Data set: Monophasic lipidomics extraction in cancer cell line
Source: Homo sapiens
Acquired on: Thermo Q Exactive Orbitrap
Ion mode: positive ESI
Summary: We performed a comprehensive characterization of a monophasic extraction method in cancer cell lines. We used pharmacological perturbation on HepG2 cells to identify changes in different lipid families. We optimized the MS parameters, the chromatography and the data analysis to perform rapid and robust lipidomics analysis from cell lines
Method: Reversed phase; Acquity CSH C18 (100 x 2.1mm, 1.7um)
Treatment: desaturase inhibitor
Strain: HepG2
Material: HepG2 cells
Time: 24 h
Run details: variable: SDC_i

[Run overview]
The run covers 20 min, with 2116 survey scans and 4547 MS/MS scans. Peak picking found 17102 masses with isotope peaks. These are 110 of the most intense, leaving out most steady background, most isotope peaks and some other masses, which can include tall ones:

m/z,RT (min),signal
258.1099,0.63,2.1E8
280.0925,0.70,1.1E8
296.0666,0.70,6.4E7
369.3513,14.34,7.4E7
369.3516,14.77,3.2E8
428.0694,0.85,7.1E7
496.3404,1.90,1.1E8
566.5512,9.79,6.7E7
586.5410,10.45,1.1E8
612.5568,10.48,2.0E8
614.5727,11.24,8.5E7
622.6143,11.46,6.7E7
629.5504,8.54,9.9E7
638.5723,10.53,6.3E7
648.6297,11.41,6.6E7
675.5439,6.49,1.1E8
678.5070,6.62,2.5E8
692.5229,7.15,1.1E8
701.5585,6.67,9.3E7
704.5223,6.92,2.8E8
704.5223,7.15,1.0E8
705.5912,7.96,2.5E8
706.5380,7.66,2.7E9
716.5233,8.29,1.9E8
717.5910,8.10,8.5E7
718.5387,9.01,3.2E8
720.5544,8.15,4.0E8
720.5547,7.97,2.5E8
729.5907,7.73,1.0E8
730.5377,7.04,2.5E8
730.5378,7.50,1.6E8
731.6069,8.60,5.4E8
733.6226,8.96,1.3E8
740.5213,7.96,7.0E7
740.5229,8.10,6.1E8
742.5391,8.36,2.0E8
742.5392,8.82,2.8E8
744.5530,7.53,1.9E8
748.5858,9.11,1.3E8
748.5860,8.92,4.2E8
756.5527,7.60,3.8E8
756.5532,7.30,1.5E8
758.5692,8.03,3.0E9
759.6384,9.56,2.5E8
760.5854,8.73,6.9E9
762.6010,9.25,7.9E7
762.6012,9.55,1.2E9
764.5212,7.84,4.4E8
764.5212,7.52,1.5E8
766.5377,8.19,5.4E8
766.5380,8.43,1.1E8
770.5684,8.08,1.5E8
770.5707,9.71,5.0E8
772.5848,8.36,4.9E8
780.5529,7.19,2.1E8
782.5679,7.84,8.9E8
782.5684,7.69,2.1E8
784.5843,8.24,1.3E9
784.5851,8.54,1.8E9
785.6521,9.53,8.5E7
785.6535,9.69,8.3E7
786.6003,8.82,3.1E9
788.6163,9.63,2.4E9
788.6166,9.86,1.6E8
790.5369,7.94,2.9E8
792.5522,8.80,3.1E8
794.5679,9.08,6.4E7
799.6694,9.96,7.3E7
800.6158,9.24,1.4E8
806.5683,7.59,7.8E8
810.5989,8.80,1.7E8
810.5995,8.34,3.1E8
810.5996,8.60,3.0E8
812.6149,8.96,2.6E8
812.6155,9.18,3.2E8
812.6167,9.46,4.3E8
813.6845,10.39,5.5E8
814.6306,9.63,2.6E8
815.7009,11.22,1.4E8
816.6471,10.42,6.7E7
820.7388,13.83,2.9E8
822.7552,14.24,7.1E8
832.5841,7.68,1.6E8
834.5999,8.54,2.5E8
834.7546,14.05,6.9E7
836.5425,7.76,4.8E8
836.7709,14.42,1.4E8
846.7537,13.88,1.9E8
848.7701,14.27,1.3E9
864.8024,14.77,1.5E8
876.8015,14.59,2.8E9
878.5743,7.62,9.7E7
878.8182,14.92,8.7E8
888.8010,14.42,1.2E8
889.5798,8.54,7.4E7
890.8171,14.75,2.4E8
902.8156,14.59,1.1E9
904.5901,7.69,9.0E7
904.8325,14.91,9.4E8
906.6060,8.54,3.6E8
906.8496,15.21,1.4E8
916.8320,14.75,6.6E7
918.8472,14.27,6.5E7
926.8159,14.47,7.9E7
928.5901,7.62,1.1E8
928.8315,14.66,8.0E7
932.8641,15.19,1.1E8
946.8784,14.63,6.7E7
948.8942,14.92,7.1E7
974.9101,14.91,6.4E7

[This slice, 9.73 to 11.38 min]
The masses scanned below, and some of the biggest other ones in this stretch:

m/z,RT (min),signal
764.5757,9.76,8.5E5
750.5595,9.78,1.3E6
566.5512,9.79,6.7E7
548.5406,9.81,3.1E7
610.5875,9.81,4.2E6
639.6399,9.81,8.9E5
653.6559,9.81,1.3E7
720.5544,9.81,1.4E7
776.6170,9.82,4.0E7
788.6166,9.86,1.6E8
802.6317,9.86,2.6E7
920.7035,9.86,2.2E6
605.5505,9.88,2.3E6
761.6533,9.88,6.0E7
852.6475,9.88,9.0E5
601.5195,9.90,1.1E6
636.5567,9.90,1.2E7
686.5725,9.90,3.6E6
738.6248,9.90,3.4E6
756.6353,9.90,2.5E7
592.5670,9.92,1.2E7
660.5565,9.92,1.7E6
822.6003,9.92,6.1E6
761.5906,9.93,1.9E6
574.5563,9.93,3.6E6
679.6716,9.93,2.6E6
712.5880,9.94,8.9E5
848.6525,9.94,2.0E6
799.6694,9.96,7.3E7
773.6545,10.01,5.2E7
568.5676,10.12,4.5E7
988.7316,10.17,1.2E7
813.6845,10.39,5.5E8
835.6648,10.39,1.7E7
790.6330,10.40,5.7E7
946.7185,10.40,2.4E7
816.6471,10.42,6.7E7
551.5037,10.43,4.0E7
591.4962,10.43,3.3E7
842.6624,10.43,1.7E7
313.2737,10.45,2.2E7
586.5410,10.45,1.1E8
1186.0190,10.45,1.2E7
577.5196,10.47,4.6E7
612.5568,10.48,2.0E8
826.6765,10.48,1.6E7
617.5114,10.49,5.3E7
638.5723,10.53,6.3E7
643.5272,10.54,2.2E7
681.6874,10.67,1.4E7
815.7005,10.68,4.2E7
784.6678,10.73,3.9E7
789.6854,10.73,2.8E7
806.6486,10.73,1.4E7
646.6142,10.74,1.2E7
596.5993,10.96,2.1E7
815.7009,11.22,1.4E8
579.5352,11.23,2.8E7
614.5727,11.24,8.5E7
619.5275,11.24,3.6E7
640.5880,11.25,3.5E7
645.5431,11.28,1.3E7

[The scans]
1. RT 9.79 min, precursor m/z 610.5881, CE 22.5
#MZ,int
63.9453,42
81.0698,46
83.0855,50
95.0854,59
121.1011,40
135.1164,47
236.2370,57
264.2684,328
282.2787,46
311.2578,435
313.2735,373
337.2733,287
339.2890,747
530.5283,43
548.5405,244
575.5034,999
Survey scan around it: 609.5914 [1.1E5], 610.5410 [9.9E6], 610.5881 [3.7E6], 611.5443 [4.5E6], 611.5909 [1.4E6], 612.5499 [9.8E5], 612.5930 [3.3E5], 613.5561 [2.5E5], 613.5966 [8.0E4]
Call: Low-mass fragments fit 95.0854 C7H11+, 83.0855 C6H11+. Formula: undetermined. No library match. The spectrum may be mixed.

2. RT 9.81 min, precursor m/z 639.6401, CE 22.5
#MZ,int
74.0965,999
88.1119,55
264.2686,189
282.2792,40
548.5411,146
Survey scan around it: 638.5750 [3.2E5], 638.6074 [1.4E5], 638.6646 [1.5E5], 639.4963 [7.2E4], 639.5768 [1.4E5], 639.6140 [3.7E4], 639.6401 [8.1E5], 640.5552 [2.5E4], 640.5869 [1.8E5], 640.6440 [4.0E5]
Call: Low-mass fragments fit 88.1119 C5H14N+, 74.0965 C4H12N+. Candidate ion formulas, none certain: C40H83N2O3+ 0.40. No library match.

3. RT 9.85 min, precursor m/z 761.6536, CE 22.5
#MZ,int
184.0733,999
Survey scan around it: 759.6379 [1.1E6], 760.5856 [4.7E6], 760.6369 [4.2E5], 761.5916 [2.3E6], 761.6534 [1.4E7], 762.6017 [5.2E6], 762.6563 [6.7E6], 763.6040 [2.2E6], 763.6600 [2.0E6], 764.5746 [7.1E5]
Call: Ion C43H90N2O6P+, likely [M+H]+ of C43H89N2O6P; structure open. (p = 0.88).
Fragment ions:
184.0733 = C5H15NO4P+

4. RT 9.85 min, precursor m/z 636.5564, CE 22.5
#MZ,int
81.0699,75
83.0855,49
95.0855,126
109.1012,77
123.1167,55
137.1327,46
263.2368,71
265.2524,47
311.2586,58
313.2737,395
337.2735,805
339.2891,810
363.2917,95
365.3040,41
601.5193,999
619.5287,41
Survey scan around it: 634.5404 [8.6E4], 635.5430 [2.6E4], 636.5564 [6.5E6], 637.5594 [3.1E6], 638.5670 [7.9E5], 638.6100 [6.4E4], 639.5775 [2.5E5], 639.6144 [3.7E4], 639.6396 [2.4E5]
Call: Lipid: DG 36:3 (C39H70O5, [M+NH4]+).
Fragment ions:
81.0699 = C6H9+
83.0855 = C6H11+
95.0855 = C7H11+
109.1012 = C8H13+
123.1167 = C9H15+
137.1327 = C10H17+
263.2368 = C18H31O+
265.2524 = C18H33O+
311.2586 = C19H35O3+
313.2737 = C19H37O3+
337.2735 = C21H37O3+
339.2891 = C21H39O3+
365.3040 = C23H41O3+
601.5193 = C39H69O4+ (loss of H2O + NH3)
619.5287 = C39H71O5+ (loss of NH3)

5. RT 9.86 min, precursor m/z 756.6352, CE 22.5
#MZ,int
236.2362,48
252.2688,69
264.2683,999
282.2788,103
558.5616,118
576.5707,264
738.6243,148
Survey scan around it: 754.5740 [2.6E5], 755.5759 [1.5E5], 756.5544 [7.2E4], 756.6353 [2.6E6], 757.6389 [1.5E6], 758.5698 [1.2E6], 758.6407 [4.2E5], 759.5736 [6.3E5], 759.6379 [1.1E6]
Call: Lipid: HexCer 18:1;O2/20:0 (C44H85NO8, [M+H]+).
Fragment ions:
236.2362 = C16H30N+
252.2688 = C17H34N+
264.2683 = C18H34N+
282.2788 = C18H36NO+
558.5616 = C38H72NO+
576.5707 = C38H74NO2+
738.6243 = C44H84NO7+ (loss of H2O)

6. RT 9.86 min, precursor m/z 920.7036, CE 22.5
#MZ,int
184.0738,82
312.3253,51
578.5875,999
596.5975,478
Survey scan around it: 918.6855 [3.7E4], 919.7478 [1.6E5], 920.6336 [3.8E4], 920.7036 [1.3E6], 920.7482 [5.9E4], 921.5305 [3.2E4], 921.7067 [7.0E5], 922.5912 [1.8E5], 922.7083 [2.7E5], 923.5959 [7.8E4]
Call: Ion C50H98NO13+, likely [M+H]+ of C50H97NO13; structure open. (p = 0.98). Likely class: Sphingolipids.
Fragment ions:
312.3253 = C20H42NO+
578.5875 = C38H76NO2+
596.5975 = C38H78NO3+

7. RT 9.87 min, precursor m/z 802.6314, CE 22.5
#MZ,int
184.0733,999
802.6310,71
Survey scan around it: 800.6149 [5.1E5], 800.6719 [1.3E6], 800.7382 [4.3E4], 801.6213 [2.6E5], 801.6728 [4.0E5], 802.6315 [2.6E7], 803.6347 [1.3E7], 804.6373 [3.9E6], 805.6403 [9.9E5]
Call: Ion C45H89NO8P+, likely [M+H]+ of C45H88NO8P; structure open. (p = 0.83).
Fragment ions:
184.0733 = C5H15NO4P+
802.6310 = precursor

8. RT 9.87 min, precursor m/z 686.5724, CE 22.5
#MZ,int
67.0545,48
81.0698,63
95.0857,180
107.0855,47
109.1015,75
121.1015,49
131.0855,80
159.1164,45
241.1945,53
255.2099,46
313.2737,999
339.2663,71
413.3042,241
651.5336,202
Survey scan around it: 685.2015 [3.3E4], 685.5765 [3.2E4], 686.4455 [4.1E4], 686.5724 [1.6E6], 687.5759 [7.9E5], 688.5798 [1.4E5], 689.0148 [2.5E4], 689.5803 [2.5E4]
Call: Lipid: DG 16:0_24:6 (C43H72O5, [M+NH4]+).
Fragment ions:
67.0545 = C5H7+
81.0698 = C6H9+
95.0857 = C7H11+
107.0855 = C8H11+
109.1015 = C8H13+
121.1015 = C9H13+
131.0855 = C10H11+
159.1164 = C12H15+
241.1945 = C18H25+
255.2099 = C19H27+
313.2737 = C19H37O3+
339.2663 = C24H35O+
413.3042 = C27H41O3+
651.5336 = C43H71O4+ (loss of H2O + NH3)

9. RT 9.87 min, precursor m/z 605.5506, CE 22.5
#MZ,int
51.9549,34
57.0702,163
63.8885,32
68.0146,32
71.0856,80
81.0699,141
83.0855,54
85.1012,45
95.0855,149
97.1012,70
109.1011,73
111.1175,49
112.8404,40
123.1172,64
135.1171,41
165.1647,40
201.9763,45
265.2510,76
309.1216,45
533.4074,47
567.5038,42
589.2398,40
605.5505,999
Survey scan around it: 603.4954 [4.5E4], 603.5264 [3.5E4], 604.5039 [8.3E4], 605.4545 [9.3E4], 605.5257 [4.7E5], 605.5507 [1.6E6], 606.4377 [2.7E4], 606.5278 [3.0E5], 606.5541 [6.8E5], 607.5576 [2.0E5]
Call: Composition C39H73O4+; not identified further. (p = 0.99).
Fragment ions:
57.0702 = C4H9+
71.0856 = C5H11+
81.0699 = C6H9+
83.0855 = C6H11+
85.1012 = C6H13+
95.0855 = C7H11+
97.1012 = C7H13+
109.1011 = C8H13+
111.1175 = C8H15+
123.1172 = C9H15+
135.1171 = C10H15+
165.1647 = C12H21+
265.2510 = C18H33O+
605.5505 = precursor

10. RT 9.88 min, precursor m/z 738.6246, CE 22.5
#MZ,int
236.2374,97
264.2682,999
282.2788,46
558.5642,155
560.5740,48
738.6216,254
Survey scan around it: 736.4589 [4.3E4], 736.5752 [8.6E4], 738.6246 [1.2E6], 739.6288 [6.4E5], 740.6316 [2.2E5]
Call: Appears at about the same time as scan 5, and the two masses fit one molecule, C44H85NO8, as [M+H]+ there and [M+H-H2O]+ here. Likely the lipid HexCer 38:1;O2 (C44H85NO8, [M+H-H2O]+). (p = 0.80).
Fragment ions:
236.2374 = C16H30N+
264.2682 = C18H34N+
282.2788 = C18H36NO+
560.5740 = C38H74NO+
738.6216 = precursor

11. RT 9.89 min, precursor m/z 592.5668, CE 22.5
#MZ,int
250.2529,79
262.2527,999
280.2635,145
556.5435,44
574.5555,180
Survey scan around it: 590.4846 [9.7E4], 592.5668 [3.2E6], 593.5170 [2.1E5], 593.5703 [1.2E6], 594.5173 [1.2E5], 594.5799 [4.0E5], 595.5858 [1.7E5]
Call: Likely the lipid Cer 38:2;O2 (C38H73NO3, [M+H]+). (p = 0.70).
Fragment ions:
250.2529 = C17H32N+
262.2527 = C18H32N+
280.2635 = C18H34NO+
556.5435 = C38H70NO+ (loss of 2 H2O)
574.5555 = C38H72NO2+ (loss of H2O)

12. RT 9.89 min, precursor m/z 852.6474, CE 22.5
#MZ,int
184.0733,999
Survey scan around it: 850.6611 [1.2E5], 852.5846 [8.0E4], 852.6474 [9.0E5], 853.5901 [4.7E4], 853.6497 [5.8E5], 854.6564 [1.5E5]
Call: Tentative composition C49H91NO8P+. (p = 0.83).
Fragment ions:
184.0733 = C5H15NO4P+

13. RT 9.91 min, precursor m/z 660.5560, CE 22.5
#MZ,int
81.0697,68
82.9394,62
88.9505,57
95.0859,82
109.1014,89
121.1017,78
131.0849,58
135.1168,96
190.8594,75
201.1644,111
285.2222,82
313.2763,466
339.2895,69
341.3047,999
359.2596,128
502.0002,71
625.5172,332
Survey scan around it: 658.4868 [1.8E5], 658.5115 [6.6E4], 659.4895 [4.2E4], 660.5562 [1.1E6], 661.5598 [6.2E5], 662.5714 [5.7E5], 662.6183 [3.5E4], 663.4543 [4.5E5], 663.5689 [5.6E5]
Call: Composition C41H74NO5+; not identified further. (p = 0.99).
Fragment ions:
81.0697 = C6H9+
95.0859 = C7H11+
109.1014 = C8H13+
121.1017 = C9H13+
131.0849 = C10H11+
135.1168 = C10H15+
201.1644 = C15H21+
285.2222 = C20H29O+
313.2763 = C22H35N+•
339.2895 = C21H39O3+
341.3047 = C21H41O3+
359.2596 = C23H35O3+
625.5172 = C41H69O4+ (loss of H2O + NH3)

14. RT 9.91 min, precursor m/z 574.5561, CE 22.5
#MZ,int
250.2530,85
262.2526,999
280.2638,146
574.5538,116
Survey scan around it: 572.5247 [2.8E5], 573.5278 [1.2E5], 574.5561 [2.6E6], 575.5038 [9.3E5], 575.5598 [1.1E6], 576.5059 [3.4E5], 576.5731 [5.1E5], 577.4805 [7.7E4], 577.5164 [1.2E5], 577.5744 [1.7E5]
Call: Elutes with scan 11, and together they fit one molecule, C38H73NO3, as [M+H]+ there and [M+H-H2O]+ here. That would make the ion C38H72NO2+.
Fragment ions:
250.2530 = C17H32N+
262.2526 = C18H32N+
280.2638 = C18H34NO+
574.5538 = precursor

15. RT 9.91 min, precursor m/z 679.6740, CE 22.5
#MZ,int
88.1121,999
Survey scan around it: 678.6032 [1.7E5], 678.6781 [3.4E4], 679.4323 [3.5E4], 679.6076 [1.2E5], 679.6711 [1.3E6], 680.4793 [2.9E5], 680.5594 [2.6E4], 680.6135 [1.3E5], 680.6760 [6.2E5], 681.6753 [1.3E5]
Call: Low-mass fragments fit 88.1121 C5H14N+. Candidate ion formulas, none certain: C43H87N2O3+ 0.20. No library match.

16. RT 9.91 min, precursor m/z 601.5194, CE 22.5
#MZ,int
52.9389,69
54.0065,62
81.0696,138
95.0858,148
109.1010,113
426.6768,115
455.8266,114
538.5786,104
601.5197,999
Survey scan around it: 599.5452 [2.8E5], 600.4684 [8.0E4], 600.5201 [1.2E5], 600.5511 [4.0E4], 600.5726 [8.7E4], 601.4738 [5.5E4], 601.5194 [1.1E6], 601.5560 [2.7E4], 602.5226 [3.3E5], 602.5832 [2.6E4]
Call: Tentative composition C39H69O4+.

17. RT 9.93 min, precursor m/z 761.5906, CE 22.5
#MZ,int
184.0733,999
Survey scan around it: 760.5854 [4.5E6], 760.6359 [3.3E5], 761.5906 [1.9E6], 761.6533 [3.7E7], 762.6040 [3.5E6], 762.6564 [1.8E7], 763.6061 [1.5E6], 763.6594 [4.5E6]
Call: Likely the lipid PC 34:1 (C42H82NO8P, [M+H]+). What was isolated is the M+1 isotope of that ion. (p = 0.88) The spectrum may be mixed.

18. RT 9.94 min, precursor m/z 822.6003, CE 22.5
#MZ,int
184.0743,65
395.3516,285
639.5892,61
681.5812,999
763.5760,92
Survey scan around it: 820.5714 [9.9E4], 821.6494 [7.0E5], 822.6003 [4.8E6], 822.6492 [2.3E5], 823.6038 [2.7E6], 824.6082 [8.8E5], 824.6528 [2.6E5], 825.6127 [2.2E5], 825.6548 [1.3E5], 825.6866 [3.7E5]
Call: Composition C47H85NO8P+; not identified further. (p = 0.99).
Fragment ions:
184.0743 = C5H15NO4P+
395.3516 = C25H47O3+
639.5892 = C40H79O5+
681.5812 = C45H77O4+

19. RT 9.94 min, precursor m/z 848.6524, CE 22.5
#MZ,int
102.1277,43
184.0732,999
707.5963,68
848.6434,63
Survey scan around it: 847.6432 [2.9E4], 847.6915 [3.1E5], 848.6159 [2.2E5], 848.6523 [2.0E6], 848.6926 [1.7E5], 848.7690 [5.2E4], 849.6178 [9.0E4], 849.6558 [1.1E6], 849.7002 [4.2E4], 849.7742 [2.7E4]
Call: Lipid: PC O-42:6 (C50H90NO7P, [M+H]+).
Fragment ions:
102.1277 = C6H16N+
184.0732 = C5H15NO4P+
848.6434 = precursor

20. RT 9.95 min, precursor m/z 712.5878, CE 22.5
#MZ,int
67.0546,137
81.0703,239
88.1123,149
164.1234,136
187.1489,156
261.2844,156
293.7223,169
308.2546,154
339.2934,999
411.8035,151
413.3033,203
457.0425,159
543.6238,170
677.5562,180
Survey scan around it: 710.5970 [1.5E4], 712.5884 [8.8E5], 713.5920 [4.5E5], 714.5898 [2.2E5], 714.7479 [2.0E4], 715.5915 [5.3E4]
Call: Composition C45H78NO5+; not identified further. (p = 1.00).
Fragment ions:
67.0546 = C5H7+
81.0703 = C6H9+
187.1489 = C14H19+
339.2934 = C24H37N+•
413.3033 = C27H41O3+

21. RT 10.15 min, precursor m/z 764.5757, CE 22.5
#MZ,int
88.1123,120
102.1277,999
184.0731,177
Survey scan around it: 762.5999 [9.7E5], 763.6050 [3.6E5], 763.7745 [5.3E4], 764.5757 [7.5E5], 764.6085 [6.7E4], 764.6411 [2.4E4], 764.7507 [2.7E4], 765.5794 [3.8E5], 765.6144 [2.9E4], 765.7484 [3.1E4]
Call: Low-mass fragments fit 102.1277 C6H16N+, 88.1123 C5H14N+. Formula: undetermined. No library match.

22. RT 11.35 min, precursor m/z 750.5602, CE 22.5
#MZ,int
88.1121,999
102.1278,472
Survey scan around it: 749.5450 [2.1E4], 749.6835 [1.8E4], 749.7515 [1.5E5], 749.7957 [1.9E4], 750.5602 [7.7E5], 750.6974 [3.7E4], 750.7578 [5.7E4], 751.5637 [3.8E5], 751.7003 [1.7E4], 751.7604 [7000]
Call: Low-mass fragments fit 102.1278 C6H16N+, 88.1121 C5H14N+. Formula: undetermined. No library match.

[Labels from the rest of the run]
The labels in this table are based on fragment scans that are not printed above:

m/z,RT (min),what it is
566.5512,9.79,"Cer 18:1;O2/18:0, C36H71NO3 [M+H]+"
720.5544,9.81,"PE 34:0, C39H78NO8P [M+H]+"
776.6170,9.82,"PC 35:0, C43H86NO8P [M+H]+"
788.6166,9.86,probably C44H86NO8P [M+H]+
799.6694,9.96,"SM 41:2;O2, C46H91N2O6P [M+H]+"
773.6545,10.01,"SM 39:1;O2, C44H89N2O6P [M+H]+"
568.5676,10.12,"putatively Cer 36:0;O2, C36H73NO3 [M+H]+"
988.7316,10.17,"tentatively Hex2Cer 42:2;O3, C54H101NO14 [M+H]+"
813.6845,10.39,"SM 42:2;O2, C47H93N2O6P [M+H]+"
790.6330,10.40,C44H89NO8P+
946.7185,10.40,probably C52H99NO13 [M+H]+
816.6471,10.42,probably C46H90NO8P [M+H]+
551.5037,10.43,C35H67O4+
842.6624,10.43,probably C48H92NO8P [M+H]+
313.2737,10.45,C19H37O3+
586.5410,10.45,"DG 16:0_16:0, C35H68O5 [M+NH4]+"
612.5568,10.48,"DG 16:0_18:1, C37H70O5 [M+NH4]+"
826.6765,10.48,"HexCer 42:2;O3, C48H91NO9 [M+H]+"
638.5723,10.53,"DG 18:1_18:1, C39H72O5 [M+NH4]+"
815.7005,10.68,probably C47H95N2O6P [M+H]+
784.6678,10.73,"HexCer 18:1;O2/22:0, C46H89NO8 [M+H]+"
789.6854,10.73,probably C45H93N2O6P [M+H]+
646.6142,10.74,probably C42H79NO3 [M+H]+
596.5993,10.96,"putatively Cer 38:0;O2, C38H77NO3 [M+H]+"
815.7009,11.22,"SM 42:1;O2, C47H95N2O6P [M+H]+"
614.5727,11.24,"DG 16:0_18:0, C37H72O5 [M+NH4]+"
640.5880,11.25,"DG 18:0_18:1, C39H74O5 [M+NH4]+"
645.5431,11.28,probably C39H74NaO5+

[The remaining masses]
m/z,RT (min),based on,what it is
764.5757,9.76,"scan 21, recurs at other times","no label (perhaps background, or a peak's tail)"
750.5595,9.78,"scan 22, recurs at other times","no label (perhaps background, or a peak's tail)"
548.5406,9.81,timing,probably [M+H-H2O]+ of the molecule that gives 566.5512 (Cer 18:1;O2/18:0)
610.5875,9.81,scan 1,no label
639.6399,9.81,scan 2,no label
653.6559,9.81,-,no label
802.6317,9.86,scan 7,probably C45H88NO8P [M+H]+
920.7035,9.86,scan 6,probably C50H97NO13 [M+H]+
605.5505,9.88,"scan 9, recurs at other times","C39H73O4+ (perhaps background, or a peak's tail)"
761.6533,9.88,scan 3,probably C43H89N2O6P [M+H]+
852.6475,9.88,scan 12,tentatively C49H91NO8P+
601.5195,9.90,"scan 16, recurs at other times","tentatively C39H69O4+ (perhaps background, or a peak's tail)"
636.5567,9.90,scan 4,"DG 36:3, C39H70O5 [M+NH4]+"
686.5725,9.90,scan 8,"DG 16:0_24:6, C43H72O5 [M+NH4]+"
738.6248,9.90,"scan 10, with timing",probably [M+H-H2O]+ of the molecule that gives 756.6353 (HexCer 18:1;O2/20:0)
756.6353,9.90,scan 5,"HexCer 18:1;O2/20:0, C44H85NO8 [M+H]+"
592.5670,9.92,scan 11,"likely Cer 38:2;O2, C38H73NO3 [M+H]+"
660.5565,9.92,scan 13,C41H74NO5+
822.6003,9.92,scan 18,C47H85NO8P+
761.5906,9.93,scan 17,perhaps an isotope peak of C42H83NO8P+
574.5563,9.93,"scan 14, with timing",probably [M+H-H2O]+ of the molecule that gives 592.5670 (likely Cer 38:2;O2)
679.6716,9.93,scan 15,no label
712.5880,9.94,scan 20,C45H78NO5+
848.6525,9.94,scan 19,"PC O-42:6, C50H90NO7P [M+H]+"
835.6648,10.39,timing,probably [M+Na]+ of the molecule that gives 813.6845 (SM 42:2;O2)
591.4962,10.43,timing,probably [M+Na]+ of the molecule that gives 586.5410 (DG 16:0_16:0)
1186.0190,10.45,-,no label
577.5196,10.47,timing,probably [M+H-H2O]+ of the molecule that gives 612.5568 (DG 16:0_18:1)
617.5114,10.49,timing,probably [M+Na]+ of the molecule that gives 612.5568 (DG 16:0_18:1)
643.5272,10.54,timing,probably [M+Na]+ of the molecule that gives 638.5723 (DG 18:1_18:1)
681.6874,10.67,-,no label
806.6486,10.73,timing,probably [M+Na]+ of the molecule that gives 784.6678 (HexCer 18:1;O2/22:0)
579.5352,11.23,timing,probably [M+H-H2O]+ of the molecule that gives 614.5727 (DG 16:0_18:0)
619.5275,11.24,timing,probably [M+Na]+ of the molecule that gives 614.5727 (DG 16:0_18:0)

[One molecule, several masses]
- At 9.79 min, 2 masses probably come from one molecule, Cer 18:1;O2/18:0 (C36H71NO3): 566.5512 [M+H]+ and 548.5406 [M+H-H2O]+.
- At 9.90 min, 2 masses probably come from one molecule, HexCer 18:1;O2/20:0 (C44H85NO8): 756.6353 [M+H]+ and 738.6248 [M+H-H2O]+.
- At 9.92 min, 2 masses probably come from one molecule, likely Cer 38:2;O2 (C38H73NO3): 592.5670 [M+H]+ and 574.5563 [M+H-H2O]+.
- At 10.39 min, 2 masses probably come from one molecule, SM 42:2;O2 (C47H93N2O6P): 813.6845 [M+H]+ and 835.6648 [M+Na]+.
- At 10.45 min, 2 masses probably come from one molecule, DG 16:0_16:0 (C35H68O5): 586.5410 [M+NH4]+ and 591.4962 [M+Na]+.
- At 10.48 min, 3 masses probably come from one molecule, DG 16:0_18:1 (C37H70O5): 612.5568 [M+NH4]+, 617.5114 [M+Na]+ and 577.5196 [M+H-H2O]+.
- At 10.53 min, 2 masses probably come from one molecule, DG 18:1_18:1 (C39H72O5): 638.5723 [M+NH4]+ and 643.5272 [M+Na]+.
- At 10.73 min, 2 masses probably come from one molecule, HexCer 18:1;O2/22:0 (C46H89NO8): 784.6678 [M+H]+ and 806.6486 [M+Na]+.
- At 11.24 min, 3 masses probably come from one molecule, DG 16:0_18:0 (C37H72O5): 614.5727 [M+NH4]+, 619.5275 [M+Na]+ and 579.5352 [M+H-H2O]+.